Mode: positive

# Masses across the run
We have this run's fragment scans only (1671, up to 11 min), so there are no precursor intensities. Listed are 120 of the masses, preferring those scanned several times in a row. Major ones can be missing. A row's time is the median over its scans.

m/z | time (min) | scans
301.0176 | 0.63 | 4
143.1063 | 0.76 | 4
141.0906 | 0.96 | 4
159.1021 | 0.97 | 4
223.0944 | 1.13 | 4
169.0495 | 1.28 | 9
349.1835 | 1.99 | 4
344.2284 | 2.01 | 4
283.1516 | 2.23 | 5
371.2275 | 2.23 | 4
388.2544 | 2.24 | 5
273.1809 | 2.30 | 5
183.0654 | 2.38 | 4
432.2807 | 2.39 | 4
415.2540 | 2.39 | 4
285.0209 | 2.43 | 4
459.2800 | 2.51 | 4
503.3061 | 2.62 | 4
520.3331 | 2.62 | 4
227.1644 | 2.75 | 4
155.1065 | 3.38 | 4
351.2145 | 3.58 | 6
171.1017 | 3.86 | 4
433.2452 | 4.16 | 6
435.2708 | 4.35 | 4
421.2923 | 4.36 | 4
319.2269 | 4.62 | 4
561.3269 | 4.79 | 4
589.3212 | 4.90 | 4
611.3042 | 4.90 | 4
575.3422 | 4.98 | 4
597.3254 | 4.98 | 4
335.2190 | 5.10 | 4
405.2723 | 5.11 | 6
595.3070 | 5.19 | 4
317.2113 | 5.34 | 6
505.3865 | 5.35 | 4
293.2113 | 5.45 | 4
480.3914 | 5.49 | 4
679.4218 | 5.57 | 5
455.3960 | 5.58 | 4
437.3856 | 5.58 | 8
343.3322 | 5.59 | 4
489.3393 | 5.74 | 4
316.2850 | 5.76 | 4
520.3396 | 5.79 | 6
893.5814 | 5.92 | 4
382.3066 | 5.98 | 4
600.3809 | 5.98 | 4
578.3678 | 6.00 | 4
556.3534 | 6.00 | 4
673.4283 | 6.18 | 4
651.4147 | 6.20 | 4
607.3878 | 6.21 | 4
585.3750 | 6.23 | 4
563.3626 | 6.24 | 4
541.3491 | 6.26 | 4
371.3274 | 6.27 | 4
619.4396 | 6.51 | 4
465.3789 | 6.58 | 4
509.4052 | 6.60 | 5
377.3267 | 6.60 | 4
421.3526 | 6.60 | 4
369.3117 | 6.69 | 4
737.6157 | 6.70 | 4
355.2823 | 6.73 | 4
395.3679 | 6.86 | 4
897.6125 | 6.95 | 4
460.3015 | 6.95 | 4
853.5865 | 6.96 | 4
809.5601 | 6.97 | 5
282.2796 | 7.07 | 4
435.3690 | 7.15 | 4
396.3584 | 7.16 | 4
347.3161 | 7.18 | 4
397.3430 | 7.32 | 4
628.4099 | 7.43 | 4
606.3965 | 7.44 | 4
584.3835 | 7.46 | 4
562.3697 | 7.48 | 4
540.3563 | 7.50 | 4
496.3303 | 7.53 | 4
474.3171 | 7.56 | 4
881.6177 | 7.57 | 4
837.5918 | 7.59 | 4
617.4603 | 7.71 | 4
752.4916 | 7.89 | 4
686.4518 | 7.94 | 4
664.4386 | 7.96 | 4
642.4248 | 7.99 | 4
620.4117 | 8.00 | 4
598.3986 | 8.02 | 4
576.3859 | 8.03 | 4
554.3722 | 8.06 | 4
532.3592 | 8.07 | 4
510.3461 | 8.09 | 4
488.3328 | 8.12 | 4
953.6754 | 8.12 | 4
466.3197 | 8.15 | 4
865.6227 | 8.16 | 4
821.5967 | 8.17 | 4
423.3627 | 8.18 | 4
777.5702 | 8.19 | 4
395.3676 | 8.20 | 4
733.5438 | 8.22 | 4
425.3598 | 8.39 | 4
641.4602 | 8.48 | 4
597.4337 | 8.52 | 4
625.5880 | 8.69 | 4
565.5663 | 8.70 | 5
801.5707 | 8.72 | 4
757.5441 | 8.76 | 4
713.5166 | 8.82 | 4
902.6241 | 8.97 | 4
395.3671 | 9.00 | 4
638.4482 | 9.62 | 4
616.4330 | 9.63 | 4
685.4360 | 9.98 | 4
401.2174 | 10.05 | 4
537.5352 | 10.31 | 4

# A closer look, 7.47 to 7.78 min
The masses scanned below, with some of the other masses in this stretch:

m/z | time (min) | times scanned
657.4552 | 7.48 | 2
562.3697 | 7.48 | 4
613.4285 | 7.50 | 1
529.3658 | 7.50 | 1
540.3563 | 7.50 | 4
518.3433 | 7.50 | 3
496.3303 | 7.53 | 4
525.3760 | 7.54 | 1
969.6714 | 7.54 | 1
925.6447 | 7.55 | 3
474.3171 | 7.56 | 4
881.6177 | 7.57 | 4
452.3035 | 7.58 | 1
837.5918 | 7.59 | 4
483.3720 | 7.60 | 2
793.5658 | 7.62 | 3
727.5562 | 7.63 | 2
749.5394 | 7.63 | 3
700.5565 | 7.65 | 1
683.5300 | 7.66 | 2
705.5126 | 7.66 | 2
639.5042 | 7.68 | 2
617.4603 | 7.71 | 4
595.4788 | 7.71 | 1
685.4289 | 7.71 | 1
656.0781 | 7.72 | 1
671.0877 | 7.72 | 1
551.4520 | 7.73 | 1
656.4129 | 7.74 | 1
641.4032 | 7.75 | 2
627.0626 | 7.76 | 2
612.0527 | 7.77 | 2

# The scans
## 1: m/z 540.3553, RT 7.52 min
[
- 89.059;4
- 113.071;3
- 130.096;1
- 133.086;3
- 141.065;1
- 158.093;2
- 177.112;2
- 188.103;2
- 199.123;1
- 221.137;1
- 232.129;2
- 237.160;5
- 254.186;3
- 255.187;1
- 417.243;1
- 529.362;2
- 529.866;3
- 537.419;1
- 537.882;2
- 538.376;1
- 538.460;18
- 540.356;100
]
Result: By mass alone: 141.065 C6H9N2O2+, 130.096 C5H12N3O+, 113.071 C5H9N2O+, 89.059 C4H9O2+. No confident formula. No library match.

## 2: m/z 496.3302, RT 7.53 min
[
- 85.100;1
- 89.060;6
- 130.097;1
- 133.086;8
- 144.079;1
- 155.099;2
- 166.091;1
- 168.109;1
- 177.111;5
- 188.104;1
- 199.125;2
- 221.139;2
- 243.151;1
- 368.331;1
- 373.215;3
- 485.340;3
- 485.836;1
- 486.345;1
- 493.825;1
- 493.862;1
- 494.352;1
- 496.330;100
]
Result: By mass alone: 133.086 C6H13O3+, 130.097 C5H12N3O+, 89.060 C4H9O2+. No confident formula. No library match.

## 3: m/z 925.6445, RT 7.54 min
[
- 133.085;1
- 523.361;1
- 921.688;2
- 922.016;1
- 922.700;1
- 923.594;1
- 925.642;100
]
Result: Best ion formula, uncertain: C46H94NaO16+. Another ion of the same compound would help confirm this.

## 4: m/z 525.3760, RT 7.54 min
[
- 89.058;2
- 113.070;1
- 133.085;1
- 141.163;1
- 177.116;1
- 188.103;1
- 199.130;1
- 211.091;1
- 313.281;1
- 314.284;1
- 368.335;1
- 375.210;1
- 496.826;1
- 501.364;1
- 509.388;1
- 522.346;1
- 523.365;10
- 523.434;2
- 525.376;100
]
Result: Best ion formula, uncertain: C28H54NaO7+. This scan alone may not settle the call.

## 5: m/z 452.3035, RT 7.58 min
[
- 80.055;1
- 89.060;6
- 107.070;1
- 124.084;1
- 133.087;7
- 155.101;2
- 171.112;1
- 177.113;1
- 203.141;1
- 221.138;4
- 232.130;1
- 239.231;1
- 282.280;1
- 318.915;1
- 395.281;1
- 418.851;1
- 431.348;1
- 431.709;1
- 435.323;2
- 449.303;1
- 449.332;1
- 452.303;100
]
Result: By mass alone: 107.070 C4H11O3+, 89.060 C4H9O2+. No confident formula. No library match.

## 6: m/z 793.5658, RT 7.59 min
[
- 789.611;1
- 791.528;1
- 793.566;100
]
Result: Composition C40H82NaO13+; not identified further. Another ion of the same compound would help confirm this.

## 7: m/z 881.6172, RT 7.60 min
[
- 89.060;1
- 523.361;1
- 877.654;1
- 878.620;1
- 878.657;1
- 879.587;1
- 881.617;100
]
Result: Best ion formula, uncertain: C44H90NaO15+. Another ion of the same compound would help confirm this.

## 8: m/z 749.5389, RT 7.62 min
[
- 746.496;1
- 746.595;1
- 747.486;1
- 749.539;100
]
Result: Best ion formula, uncertain: C38H78NaO12+. Another ion of the same compound would help confirm this.

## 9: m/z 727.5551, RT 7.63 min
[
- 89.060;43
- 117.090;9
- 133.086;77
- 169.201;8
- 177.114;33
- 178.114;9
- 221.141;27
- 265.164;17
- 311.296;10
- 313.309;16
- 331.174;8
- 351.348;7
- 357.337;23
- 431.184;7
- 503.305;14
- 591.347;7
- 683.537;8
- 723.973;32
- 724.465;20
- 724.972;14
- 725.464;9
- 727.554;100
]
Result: Likely formula C38H78O12 ([M+H]+, ion C38H79O12+). Estimated probability 0.71.
Peaks: 727.554 C38H79O12+ precursor; 503.305 C22H47O12+; 357.337 C22H45O3+; 331.174 C16H27O7+; 313.309 C20H41O2+; 265.164 C12H25O6+; 133.086 C6H13O3+; 117.090 C6H13O2+; 89.060 C4H9O2+
Chance of each structure for C38H78O12 [M+H]+: CCCCCCCCCCCCCCCCOCCOCCOCCOCCOCCOCCOCCOCCOCCOCCOCCO 31%; something else 69%

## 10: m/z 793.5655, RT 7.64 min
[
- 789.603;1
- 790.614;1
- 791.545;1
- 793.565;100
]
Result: Best ion formula, uncertain: C40H82NaO13+. Another ion of the same compound would help confirm this.

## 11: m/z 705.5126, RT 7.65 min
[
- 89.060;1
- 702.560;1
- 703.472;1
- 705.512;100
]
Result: Best ion formula, uncertain: C36H74NaO11+. Another ion of the same compound would help confirm this.

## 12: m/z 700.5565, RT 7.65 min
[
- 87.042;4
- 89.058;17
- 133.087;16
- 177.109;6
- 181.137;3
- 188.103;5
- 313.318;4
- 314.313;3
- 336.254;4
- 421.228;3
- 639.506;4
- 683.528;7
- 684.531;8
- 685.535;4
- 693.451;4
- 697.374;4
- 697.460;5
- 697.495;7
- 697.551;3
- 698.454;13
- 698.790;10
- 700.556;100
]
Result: Best ion formula, uncertain: C36H78NO11+. This scan alone may not settle the call.

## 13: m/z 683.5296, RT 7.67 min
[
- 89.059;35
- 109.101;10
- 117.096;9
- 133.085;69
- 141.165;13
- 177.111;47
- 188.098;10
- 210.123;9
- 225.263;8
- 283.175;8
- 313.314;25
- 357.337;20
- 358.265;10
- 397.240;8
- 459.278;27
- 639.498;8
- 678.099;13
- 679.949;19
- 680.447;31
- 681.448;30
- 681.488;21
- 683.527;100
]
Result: Likely formula C36H74O11 ([M+H]+, ion C36H75O11+).

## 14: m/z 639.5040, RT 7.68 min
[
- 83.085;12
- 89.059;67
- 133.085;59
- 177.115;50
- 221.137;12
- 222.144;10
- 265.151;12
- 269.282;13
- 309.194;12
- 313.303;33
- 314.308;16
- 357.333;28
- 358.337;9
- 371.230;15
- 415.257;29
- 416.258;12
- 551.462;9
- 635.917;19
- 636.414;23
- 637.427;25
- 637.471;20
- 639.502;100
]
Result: Likely formula C34H70O10 ([M+H]+, ion C34H71O10+).

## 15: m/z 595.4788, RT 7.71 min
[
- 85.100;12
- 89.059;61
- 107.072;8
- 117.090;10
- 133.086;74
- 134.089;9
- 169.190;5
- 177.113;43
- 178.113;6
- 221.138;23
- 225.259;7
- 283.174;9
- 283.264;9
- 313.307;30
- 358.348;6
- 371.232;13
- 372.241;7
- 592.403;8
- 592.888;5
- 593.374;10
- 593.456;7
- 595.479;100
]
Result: Likely formula C32H66O9 ([M+H]+, ion C32H67O9+). This scan alone may not settle the call. Estimated probability 0.76.
Peaks: 595.479 C32H67O9+ precursor; 283.174 C12H27O7+; 117.090 C6H13O2+
Chance of each structure for C32H66O9 [M+H]+: CCCCCCCCCCCCCCCCOCCOCCOCCOCCOCCOCCOCCOCCO 31%; CC(C)(C)OCCCCCCCCCCCCCCOCCOCCOCCOCCOCCOCCOCCO 4%; something else 65%

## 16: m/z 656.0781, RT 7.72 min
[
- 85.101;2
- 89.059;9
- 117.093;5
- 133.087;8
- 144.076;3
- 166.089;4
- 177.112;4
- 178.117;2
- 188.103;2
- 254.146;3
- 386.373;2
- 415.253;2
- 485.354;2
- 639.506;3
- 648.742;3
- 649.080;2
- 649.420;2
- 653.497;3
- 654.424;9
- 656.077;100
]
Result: By mass alone: 144.076 C5H10N3O2+, 89.059 C4H9O2+, 85.101 C6H13+. No confident formula. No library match.

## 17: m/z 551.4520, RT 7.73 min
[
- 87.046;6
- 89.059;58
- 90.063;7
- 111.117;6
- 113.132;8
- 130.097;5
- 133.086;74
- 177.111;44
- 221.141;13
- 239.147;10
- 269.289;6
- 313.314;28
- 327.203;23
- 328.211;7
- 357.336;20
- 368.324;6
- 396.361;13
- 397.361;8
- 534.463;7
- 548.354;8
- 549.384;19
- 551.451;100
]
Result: Likely formula C30H62O8 ([M+H]+, ion C30H63O8+). This scan alone may not settle the call. Estimated probability 0.87.
Peaks: 551.451 C30H63O8+ precursor; 357.336 C22H45O3+ loss of C8H18O5; 113.132 C8H17+; 111.117 C8H15+
Chance of each structure for C30H62O8 [M+H]+: CCCCCCCCCCCCCCCCOCCOCCOCCOCCOCCOCCOCCO 28%; something else 72%

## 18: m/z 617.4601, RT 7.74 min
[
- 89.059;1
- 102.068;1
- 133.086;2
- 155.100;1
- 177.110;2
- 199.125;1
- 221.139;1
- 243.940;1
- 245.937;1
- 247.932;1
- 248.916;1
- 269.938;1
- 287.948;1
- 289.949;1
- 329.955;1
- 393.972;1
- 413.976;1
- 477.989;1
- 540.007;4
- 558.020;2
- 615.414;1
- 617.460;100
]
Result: Appears at about the same time as scan 15, and together they fit one molecule, C32H66O9, as [M+H]+ there and [M+Na]+ here. That would make the ion C32H66NaO9+.

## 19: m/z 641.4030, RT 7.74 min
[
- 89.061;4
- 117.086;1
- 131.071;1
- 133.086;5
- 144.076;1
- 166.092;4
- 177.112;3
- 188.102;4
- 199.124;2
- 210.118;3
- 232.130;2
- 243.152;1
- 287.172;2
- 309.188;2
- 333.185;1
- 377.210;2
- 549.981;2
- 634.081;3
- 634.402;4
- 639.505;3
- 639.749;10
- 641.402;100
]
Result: Best ion formula, uncertain: C36H58NaO8+. This scan alone may not settle the call.

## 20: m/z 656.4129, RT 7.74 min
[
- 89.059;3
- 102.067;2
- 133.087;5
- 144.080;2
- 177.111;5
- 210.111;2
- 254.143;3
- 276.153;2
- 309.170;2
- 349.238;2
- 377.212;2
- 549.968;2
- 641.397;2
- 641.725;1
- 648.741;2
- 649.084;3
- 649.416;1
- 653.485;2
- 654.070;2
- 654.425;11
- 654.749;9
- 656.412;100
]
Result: By mass alone: 89.059 C4H9O2+. No confident formula. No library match.

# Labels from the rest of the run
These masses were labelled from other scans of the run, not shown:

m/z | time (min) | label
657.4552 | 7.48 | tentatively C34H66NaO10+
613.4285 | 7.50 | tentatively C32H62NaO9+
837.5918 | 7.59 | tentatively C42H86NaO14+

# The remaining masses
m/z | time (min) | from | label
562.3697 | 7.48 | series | probably an ethoxylated polymer, in a series with steps of C2H4O
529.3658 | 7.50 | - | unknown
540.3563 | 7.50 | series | probably an ethoxylated polymer, in a series with steps of C2H4O
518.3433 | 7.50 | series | probably an ethoxylated polymer, in a series with steps of C2H4O
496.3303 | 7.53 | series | probably an ethoxylated polymer, in a series with steps of C2H4O
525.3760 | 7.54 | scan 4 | tentatively C28H54NaO7+
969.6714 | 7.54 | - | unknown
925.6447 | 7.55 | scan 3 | tentatively C46H94NaO16+
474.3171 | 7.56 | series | probably an ethoxylated polymer, in a series with steps of C2H4O
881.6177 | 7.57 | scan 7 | tentatively C44H90NaO15+
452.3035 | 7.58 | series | probably an ethoxylated polymer, in a series with steps of C2H4O
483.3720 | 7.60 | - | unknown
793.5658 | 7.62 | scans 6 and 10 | probably C40H82NaO13+
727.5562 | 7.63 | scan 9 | probably C38H78O12 [M+H]+
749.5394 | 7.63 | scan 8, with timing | probably [M+Na]+ of the molecule that gives 727.5562 (C38H78O12)
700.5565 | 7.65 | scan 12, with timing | probably [M+NH4]+ of the molecule that gives 683.5300 (C36H74O11)
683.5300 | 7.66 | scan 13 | probably C36H74O11 [M+H]+
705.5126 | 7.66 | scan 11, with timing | probably [M+Na]+ of the molecule that gives 683.5300 (C36H74O11)
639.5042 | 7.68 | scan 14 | probably C34H70O10 [M+H]+
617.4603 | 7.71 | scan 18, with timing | probably [M+Na]+ of the molecule that gives 595.4788 (C32H66O9)
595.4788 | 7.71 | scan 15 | probably C32H66O9 [M+H]+
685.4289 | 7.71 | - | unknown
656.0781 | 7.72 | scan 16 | unknown
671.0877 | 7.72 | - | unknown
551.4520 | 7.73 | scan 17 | probably C30H62O8 [M+H]+
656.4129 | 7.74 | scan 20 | unknown
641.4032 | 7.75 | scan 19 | tentatively C36H58NaO8+
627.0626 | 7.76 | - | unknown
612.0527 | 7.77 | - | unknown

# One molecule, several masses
- At 7.63 min, 2 masses probably come from one molecule, C38H78O12: 727.5562 [M+H]+ and 749.5394 [M+Na]+.
- At 7.66 min, 3 masses probably come from one molecule, C36H74O11: 683.5300 [M+H]+, 705.5126 [M+Na]+ and 700.5565 [M+NH4]+.
- At 7.71 min, 2 masses probably come from one molecule, C32H66O9: 595.4788 [M+H]+ and 617.4603 [M+Na]+.